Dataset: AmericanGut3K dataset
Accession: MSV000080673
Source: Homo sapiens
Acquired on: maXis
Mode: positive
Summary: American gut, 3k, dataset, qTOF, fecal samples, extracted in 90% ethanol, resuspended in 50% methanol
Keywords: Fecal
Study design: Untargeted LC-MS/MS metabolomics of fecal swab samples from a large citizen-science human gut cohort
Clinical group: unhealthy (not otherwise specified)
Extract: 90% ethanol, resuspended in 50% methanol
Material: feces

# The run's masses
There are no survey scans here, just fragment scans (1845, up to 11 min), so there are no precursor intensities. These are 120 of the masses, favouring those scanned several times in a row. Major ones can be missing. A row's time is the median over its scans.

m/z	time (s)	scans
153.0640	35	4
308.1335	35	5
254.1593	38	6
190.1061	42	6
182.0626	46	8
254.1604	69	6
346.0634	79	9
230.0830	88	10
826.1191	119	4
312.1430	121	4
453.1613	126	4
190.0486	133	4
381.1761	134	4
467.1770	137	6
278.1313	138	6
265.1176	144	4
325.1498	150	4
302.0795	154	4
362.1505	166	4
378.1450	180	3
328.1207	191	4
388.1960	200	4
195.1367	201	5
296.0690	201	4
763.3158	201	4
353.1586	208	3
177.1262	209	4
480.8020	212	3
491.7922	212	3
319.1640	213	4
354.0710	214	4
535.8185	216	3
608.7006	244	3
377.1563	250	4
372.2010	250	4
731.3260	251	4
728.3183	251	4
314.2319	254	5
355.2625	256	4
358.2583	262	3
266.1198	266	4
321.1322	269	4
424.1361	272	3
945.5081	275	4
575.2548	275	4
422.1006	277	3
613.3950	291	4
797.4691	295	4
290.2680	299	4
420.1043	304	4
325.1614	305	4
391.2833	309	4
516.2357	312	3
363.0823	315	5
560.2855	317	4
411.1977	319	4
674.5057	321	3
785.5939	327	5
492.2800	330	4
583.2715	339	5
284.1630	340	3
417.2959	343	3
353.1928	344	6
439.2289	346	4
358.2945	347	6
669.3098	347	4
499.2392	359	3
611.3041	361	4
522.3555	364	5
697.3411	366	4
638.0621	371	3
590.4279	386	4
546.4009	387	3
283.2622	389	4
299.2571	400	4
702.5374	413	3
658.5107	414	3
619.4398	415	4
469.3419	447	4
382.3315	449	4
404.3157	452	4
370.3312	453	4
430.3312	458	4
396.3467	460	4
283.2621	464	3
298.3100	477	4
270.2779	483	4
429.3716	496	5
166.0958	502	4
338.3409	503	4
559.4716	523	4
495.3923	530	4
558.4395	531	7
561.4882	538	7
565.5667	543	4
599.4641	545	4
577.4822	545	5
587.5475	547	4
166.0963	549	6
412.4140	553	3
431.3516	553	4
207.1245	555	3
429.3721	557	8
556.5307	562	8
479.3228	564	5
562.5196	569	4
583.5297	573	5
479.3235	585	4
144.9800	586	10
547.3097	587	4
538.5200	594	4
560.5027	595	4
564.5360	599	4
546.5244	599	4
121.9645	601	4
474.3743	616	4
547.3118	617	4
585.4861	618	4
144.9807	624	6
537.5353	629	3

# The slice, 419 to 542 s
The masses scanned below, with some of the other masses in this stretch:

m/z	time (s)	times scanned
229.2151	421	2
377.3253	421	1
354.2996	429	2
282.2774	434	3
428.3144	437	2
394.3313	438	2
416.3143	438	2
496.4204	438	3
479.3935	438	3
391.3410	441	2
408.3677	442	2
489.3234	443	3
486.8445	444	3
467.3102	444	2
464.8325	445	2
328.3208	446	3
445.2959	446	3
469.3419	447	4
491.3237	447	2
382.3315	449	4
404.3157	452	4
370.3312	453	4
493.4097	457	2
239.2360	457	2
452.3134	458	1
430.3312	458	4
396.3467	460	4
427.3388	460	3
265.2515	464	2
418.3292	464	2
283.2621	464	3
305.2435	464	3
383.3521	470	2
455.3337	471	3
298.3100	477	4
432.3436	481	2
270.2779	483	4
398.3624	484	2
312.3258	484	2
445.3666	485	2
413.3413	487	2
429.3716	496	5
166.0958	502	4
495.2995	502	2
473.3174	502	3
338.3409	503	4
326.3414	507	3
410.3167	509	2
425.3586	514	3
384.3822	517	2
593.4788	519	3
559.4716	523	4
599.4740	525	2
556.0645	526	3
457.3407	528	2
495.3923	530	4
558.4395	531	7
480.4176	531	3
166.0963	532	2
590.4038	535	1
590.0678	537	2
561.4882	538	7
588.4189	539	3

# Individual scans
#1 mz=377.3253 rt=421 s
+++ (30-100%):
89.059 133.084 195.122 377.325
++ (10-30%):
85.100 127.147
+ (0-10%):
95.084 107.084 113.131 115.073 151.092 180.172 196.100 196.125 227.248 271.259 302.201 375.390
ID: Ion C21H45O5+, likely [M+H]+ of C21H44O5; structure open. Likely class: Organooxygen compounds.
Chance of each structure for C21H44O5 [M+H]+:
  2-[2-[2-(2-tridecoxyethoxy)ethoxy]ethoxy]ethanol, CCCCCCCCCCCCCOCCOCCOCCOCCO (0.43)
  2-[2-[2-[2-(11-methyldodecoxy)ethoxy]ethoxy]ethoxy]ethanol, CC(C)CCCCCCCCCCOCCOCCOCCOCCO (0.05)
  something else (0.52)
Fragment ions:
  377.325 precursor
  271.259 C17H35O2+ loss of C4H10O3
  195.122 C8H19O5+ loss of C13H26
  127.147 C9H19+
  113.131 C8H17+
  107.084 C8H11+
  95.084 C7H11+
  85.100 C6H13+

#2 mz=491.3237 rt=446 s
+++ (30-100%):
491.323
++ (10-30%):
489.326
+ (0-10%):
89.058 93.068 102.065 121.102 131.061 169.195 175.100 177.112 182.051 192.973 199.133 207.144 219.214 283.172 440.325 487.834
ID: Composition C29H44N2NaO3+; not identified further. Another ion of the same compound would help confirm this.

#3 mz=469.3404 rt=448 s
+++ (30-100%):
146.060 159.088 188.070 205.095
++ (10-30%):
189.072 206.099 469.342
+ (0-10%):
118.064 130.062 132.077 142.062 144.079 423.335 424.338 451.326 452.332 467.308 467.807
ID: Ion C29H45N2O3+, likely [M+H]+ of C29H44N2O3; structure open. Likely class: Carboxylic acids and derivatives.
Fragment ions:
  469.342 precursor
  423.335 C28H43N2O+ loss of CH2O2
  205.095 C11H13N2O2+
  188.070 C11H10NO2+
  146.060 C9H8NO+
  144.079 C10H10N+
  118.064 C8H8N+

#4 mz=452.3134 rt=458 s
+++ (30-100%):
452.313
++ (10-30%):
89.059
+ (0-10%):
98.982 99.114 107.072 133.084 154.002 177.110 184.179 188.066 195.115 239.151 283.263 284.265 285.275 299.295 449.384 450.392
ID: Best ion formula, uncertain: C27H43NNaO3+. Another ion of the same compound would help confirm this.
Fragment ions:
  452.313 precursor
  299.295 C19H39O2+ loss of C8H4NNaO
  285.275 C18H37O2+ loss of C9H6NNaO
  283.263 C18H35O2+ loss of C9H8NNaO
  195.115 C15H15+
  188.066 C9H11NNaO2+

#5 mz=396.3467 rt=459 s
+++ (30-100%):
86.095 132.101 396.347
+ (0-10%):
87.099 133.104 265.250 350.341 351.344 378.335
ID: FA 18:1 amide of leucine, C24H45NO3, [M+H]+ (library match). Double-bond position and branching are not determined. (N-acyl amide).
Fragment ions:
  396.347 precursor
  350.341 C23H44NO+ loss of CH2O2
  265.250 C18H33O+ loss of C6H13NO2
  132.101 C6H14NO2+
  86.095 C5H12N+

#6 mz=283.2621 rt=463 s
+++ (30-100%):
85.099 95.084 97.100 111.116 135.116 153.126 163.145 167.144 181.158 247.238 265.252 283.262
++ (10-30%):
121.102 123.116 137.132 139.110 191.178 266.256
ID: Composition C18H35O2+; not identified further.
Fragment ions:
  283.262 precursor
  265.252 C18H33O+ loss of H2O
  247.238 C18H31+ loss of 2 H2O
  181.158 C12H21O+ loss of C6H14O
  153.126 C10H17O+ loss of C8H18O
  139.110 C9H15O+ loss of C9H20O
  137.132 C10H17+ loss of C8H18O2
  135.116 C10H15+
  123.116 C9H15+ loss of C9H20O2
  121.102 C9H13+
  111.116 C8H15+ loss of C10H20O2
  97.100 C7H13+ loss of C11H22O2
  95.084 C7H11+ loss of C11H24O2
  85.099 C6H13+ loss of C12H22O2

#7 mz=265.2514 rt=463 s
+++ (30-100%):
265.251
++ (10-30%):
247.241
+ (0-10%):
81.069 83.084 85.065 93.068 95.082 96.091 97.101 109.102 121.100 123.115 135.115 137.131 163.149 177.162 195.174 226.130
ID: Composition C18H33O+; not identified further. Likely class: Fatty Acyls.
Fragment ions:
  265.251 precursor
  247.241 C18H31+ loss of H2O
  195.174 C13H23O+ loss of C5H10
  177.162 C13H21+ loss of C5H12O
  137.131 C10H17+ loss of C8H16O
  135.115 C10H15+ loss of C8H18O
  123.115 C9H15+ loss of C9H18O
  121.100 C9H13+ loss of C9H20O
  109.102 C8H13+ loss of C10H20O
  97.101 C7H13+ loss of C11H20O
  93.068 C7H9+ loss of C11H24O
  85.065 C5H9O+ loss of C13H24
  83.084 C6H11+ loss of C12H22O
  81.069 C6H9+ loss of C12H24O

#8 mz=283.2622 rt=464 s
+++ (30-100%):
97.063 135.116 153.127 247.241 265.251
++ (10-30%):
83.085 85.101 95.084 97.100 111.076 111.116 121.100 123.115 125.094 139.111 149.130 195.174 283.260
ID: Composition C18H35O2+; not identified further.
Fragment ions:
  283.260 precursor
  265.251 C18H33O+ loss of H2O
  247.241 C18H31+ loss of 2 H2O
  195.174 C13H23O+ loss of C5H12O
  153.127 C10H17O+ loss of C8H18O
  149.130 C11H17+
  139.111 C9H15O+ loss of C9H20O
  135.116 C10H15+
  125.094 C8H13O+ loss of C10H22O
  123.115 C9H15+ loss of C9H20O2
  121.100 C9H13+
  111.116 C8H15+ loss of C10H20O2
  97.100 C7H13+ loss of C11H22O2
  97.063 C6H9O+ loss of C12H26O
  95.084 C7H11+ loss of C11H24O2
  85.101 C6H13+ loss of C12H22O2
  83.085 C6H11+

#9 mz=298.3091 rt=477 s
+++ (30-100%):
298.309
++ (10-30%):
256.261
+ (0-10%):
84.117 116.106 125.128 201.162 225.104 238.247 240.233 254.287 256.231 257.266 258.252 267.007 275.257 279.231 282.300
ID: Composition C19H40NO+; not identified further.
Chance of each structure for C19H39NO [M+H]+:
  Hexadecanoic acid propylamide, CCCCCCCCCCCCCCCC(=O)NCCC (0.22)
  something else (0.78)
Fragment ions:
  298.309 precursor
  256.261 C16H34NO+ loss of C3H6
  116.106 C6H14NO+ loss of C13H26

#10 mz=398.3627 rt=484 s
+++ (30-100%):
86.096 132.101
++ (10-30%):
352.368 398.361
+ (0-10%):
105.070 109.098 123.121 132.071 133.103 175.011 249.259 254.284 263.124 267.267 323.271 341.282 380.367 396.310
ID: Ion C24H48NO3+, likely [M+H]+ of C24H47NO3; structure open. Likely class: Carboxylic acids and derivatives.
Chance of each structure for C24H47NO3 [M+H]+:
  4-methyl-2-(octadecanoylamino)pentanoic acid, CCCCCCCCCCCCCCCCCC(=O)NC(CC(C)C)C(=O)O (0.35)
  3-methyl-2-(octadecanoylamino)pentanoic acid, CCCCCCCCCCCCCCCCCC(=O)NC(C(=O)O)C(C)CC (0.05)
  something else (0.60)
Fragment ions:
  398.361 precursor
  267.267 C18H35O+ loss of C6H13NO2
  132.101 C6H14NO2+
  105.070 C8H9+
  86.096 C5H12N+

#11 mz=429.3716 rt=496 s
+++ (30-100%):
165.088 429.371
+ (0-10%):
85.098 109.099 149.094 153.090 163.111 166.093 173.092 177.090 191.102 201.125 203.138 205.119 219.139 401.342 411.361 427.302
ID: Composition C29H49O2+; not identified further.
Fragment ions:
  429.371 precursor
  411.361 C29H47O+ loss of H2O
  401.342 C27H45O2+ loss of C2H4
  205.119 C13H17O2+
  201.125 C14H17O+
  177.090 C11H13O2+
  165.088 C10H13O2+
  163.111 C11H15O+
  153.090 C9H13O2+
  149.094 C10H13O+

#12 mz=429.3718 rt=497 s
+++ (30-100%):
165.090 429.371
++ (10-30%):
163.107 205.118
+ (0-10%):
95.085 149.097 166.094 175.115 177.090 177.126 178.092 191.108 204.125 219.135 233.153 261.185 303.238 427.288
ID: Composition C29H49O2+; not identified further.
Fragment ions:
  429.371 precursor
  261.185 C17H25O2+ loss of C12H24
  233.153 C15H21O2+ loss of C14H28
  219.135 C14H19O2+
  177.126 C12H17O+
  177.090 C11H13O2+
  165.090 C10H13O2+
  95.085 C7H11+

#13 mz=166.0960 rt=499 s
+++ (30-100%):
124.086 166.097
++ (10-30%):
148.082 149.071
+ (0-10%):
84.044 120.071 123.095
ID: Ion C8H12N3O+, likely [M+H]+ of C8H11N3O; structure open.
Chance of each structure for C8H11N3O [M+H]+:
  CC(=O)Nc1ccc(C)c(N)n1 (in silico) (0.08)
  CC(=O)Nc1cc(C)cc(N)n1 (in silico) (0.04)
  CC(=O)Nc1nc(N)ccc1C (in silico) (0.03)
  something else (0.85)
Fragment ions:
  166.097 precursor
  149.071 C8H9N2O+ loss of NH3
  124.086 C6H10N3+ loss of C2H2O
  84.044 C4H6NO+ loss of C4H6N2

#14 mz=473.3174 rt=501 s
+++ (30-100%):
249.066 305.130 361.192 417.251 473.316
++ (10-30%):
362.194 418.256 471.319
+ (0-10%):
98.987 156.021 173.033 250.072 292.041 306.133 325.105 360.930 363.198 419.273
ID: Ion C29H46O3P+, likely [M+H]+ of C29H45O3P; structure open. Likely class: Benzene and substituted derivatives.
Chance of each structure for C29H45O3P [M+H]+:
  CC(C)(C)c1ccc(OP(C)(=O)Oc2ccc(C(C)(C)C)cc2C(C)(C)C)c(C(C)(C)C)c1 (0.25)
  bis(2,4-ditert-butylphenyl) methyl phosphite, COP(Oc1ccc(C(C)(C)C)cc1C(C)(C)C)Oc1ccc(C(C)(C)C)cc1C(C)(C)C (0.14)
  Cc1cc(C(C)(C)C)c(OP(O)Oc2ccc(C(C)(C)C)cc2C(C)(C)C)c(C(C)(C)C)c1 (0.11)
  something else (0.50)
Fragment ions:
  473.316 precursor
  417.251 C25H38O3P+ loss of C4H8
  361.192 C21H30O3P+ loss of C8H16
  305.130 C17H22O3P+ loss of C12H24
  173.033 C7H10O3P+

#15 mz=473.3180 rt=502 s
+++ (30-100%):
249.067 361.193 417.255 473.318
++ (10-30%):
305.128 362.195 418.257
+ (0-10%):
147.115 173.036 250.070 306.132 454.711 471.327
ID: Ion C29H46O3P+, likely [M+H]+ of C29H45O3P; structure open. Likely class: Benzene and substituted derivatives.
Chance of each structure for C29H45O3P [M+H]+:
  CC(C)(C)c1ccc(OP(C)(=O)Oc2ccc(C(C)(C)C)cc2C(C)(C)C)c(C(C)(C)C)c1 (0.25)
  bis(2,4-ditert-butylphenyl) methyl phosphite, COP(Oc1ccc(C(C)(C)C)cc1C(C)(C)C)Oc1ccc(C(C)(C)C)cc1C(C)(C)C (0.14)
  Cc1cc(C(C)(C)C)c(OP(O)Oc2ccc(C(C)(C)C)cc2C(C)(C)C)c(C(C)(C)C)c1 (0.11)
  something else (0.50)
Fragment ions:
  473.318 precursor
  417.255 C25H38O3P+ loss of C4H8
  361.193 C21H30O3P+ loss of C8H16
  305.128 C17H22O3P+ loss of C12H24

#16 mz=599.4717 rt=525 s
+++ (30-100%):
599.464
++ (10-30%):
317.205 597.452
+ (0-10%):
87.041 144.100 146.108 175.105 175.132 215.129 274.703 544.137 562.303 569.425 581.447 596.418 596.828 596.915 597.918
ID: Formula: undetermined. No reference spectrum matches.

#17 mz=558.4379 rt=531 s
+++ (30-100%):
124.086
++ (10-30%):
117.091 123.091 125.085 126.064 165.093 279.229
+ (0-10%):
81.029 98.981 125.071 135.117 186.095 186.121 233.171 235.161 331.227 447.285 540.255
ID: Low-mass fragments fit 125.071 C6H9N2O+, 123.091 C7H11N2+. Formula: undetermined. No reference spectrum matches.

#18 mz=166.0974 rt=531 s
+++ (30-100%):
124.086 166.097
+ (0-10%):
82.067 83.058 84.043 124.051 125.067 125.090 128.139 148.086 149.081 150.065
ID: Ion C8H12N3O+, likely [M+H]+ of C8H11N3O; structure open.
Chance of each structure for C8H11N3O [M+H]+:
  N-(2,4-diaminophenyl)acetamide, CC(=O)Nc1ccc(N)cc1N (0.06)
  CC(=O)Nc1ccc(C)c(N)n1 (in silico) (0.05)
  CC(=O)Nc1nc(N)ccc1C (in silico) (0.04)
  CC(=O)Nc1cc(C)cc(N)n1 (in silico) (0.04)
  something else (0.81)
Fragment ions:
  166.097 precursor
  150.065 C7H8N3O+ loss of CH4
  124.086 C6H10N3+ loss of C2H2O
  84.043 C4H6NO+ loss of C4H6N2
  83.058 C4H7N2+ loss of C4H5NO

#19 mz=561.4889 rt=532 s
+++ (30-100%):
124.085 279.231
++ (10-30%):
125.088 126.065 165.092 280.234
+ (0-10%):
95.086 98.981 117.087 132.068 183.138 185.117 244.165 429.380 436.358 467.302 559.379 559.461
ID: Best ion formula, uncertain: C36H65O4+. Some main peaks are unassigned, so the spectrum may be mixed.

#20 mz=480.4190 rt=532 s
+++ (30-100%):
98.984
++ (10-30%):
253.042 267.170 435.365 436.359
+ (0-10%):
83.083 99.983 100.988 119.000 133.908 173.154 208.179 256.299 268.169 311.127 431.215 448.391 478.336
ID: Ion C26H59NO4P+, likely [M+NH4]+ of C26H55O4P; structure open. Likely class: Organic phosphoric acids and derivatives. This scan alone may not settle the call.
Chance of each structure for C26H55O4P [M+NH4]+:
  didodecyl ethyl phosphate, CCCCCCCCCCCCOP(=O)(OCC)OCCCCCCCCCCCC (0.26)
  something else (0.74)
Fragment ions:
  267.170 C12H28O4P+
  98.984 H4O4P+

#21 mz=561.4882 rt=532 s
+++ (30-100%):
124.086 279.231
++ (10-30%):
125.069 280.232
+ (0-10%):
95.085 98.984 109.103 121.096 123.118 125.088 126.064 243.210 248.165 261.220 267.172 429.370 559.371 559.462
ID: Best ion formula, uncertain: C36H65O4+.
Fragment ions:
  279.231 C18H31O2+
  95.085 C7H11+

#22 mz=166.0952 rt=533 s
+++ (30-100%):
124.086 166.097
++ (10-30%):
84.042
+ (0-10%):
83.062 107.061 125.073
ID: Ion C8H12N3O+, likely [M+H]+ of C8H11N3O; structure open.
Chance of each structure for C8H11N3O [M+H]+:
  CC(=O)Nc1ccc(C)c(N)n1 (in silico) (0.04)
  CC(=O)Nc1cc(C)cc(N)n1 (in silico) (0.03)
  CC(=O)Nc1nc(N)ccc1C (in silico) (0.03)
  something else (0.90)
Fragment ions:
  166.097 precursor
  124.086 C6H10N3+ loss of C2H2O
  107.061 C6H7N2+ loss of C2H5NO
  84.042 C4H6NO+ loss of C4H6N2

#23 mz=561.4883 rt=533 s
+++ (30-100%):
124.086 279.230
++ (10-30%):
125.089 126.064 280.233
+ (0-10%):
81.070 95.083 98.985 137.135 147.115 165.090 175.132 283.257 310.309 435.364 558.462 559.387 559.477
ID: Best ion formula, uncertain: C36H65O4+.
Fragment ions:
  279.230 C18H31O2+
  81.070 C6H9+

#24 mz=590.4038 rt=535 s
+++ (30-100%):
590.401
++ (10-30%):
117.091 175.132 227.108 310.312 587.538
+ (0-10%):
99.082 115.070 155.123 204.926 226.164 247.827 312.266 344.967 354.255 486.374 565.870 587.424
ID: Best ion formula, uncertain: C32H57NNaO7+. Another ion of the same compound would help confirm this.

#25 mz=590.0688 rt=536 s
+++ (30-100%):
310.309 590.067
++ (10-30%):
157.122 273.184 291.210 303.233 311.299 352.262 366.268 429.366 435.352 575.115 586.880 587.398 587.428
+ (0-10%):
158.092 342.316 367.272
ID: Likely inorganic or metal-containing ion. This scan alone may not settle the call.

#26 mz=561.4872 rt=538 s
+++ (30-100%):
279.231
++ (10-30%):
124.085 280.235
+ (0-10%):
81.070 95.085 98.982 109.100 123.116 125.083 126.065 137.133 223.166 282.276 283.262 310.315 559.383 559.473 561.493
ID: Best ion formula, uncertain: C36H65O4+.
Fragment ions:
  279.231 C18H31O2+
  95.085 C7H11+
  81.070 C6H9+

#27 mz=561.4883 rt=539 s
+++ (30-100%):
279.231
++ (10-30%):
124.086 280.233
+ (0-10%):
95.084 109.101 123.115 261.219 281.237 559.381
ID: Best ion formula, uncertain: C36H65O4+.
Fragment ions:
  279.231 C18H31O2+
  261.219 C18H29O+
  123.115 C9H15+

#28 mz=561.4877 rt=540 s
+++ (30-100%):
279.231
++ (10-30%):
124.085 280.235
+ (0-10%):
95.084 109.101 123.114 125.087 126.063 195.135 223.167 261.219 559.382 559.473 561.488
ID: Best ion formula, uncertain: C36H65O4+.
Fragment ions:
  561.488 precursor
  279.231 C18H31O2+

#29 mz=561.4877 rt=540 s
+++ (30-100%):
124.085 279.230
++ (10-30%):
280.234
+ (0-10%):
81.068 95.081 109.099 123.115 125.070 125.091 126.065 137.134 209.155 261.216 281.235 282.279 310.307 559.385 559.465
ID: Best ion formula, uncertain: C36H65O4+.
Fragment ions:
  279.230 C18H31O2+
  123.115 C9H15+

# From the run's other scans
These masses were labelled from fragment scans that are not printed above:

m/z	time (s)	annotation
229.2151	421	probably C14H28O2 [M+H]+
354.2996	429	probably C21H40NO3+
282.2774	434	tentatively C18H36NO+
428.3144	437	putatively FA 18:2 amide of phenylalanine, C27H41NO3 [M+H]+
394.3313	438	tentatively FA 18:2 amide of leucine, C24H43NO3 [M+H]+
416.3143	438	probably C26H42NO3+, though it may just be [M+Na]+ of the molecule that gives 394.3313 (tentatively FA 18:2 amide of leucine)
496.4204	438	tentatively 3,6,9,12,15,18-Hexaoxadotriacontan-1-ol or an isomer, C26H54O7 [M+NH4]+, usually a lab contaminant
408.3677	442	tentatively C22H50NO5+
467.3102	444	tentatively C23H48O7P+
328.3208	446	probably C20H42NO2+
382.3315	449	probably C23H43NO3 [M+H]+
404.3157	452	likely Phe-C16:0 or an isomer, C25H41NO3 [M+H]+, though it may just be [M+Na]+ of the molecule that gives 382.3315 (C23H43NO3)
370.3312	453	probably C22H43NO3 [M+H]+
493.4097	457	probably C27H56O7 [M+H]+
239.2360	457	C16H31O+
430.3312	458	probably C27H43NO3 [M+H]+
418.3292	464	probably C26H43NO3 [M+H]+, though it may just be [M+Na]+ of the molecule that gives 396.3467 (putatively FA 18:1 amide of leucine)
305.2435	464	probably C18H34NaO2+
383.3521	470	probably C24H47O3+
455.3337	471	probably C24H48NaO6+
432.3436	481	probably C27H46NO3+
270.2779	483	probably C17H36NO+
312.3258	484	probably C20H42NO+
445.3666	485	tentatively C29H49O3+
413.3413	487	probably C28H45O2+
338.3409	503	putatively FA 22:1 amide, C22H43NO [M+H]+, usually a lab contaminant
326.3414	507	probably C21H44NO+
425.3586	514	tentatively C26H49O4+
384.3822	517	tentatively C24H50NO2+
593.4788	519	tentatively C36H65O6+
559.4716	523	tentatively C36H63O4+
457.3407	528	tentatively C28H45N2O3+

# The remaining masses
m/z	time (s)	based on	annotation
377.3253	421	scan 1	probably C21H44O5 [M+H]+
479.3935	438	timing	probably [M+H]+ of the molecule that gives 496.4204 (tentatively 3,6,9,12,15,18-Hexaoxadotriacontan-1-ol or an isomer), usually a lab contaminant
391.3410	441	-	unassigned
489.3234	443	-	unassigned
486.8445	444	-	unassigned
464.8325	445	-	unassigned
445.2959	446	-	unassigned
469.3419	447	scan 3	probably C29H44N2O3 [M+H]+
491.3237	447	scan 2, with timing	probably [M+Na]+ of the molecule that gives 469.3419 (C29H44N2O3)
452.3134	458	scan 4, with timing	probably [M+Na]+ of the molecule that gives 430.3312 (C27H43NO3)
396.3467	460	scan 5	putatively FA 18:1 amide of leucine, C24H45NO3 [M+H]+
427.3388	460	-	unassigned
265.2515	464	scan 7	C18H33O+
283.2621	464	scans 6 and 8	C18H35O2+
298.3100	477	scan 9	C19H40NO+
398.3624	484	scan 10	probably C24H47NO3 [M+H]+
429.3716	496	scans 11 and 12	C29H49O2+
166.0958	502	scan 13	probably C8H11N3O [M+H]+
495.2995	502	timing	probably [M+Na]+ of the molecule that gives 473.3174 (C29H45O3P)
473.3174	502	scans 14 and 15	probably C29H45O3P [M+H]+
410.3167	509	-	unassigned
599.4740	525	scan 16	unassigned
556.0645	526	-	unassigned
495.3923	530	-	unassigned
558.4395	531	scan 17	unassigned
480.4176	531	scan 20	probably C26H55O4P [M+NH4]+
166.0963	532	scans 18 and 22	probably C8H11N3O [M+H]+
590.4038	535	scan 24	tentatively C32H57NNaO7+
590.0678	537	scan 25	probably an inorganic or metal-containing ion
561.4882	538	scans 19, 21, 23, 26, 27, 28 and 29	tentatively C36H65O4+ (the spectrum may be mixed)
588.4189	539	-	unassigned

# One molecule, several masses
- At 438 s, 2 masses probably come from one molecule, tentatively 3,6,9,12,15,18-Hexaoxadotriacontan-1-ol or an isomer (C26H54O7), usually a lab contaminant: 496.4204 [M+NH4]+ and 479.3935 [M+H]+.
- At 447 s, 2 masses probably come from one molecule, C29H44N2O3: 469.3419 [M+H]+ and 491.3237 [M+Na]+.
- At 458 s, 2 masses probably come from one molecule, C27H43NO3: 430.3312 [M+H]+ and 452.3134 [M+Na]+.
- At 502 s, 2 masses probably come from one molecule, C29H45O3P: 473.3174 [M+H]+ and 495.2995 [M+Na]+.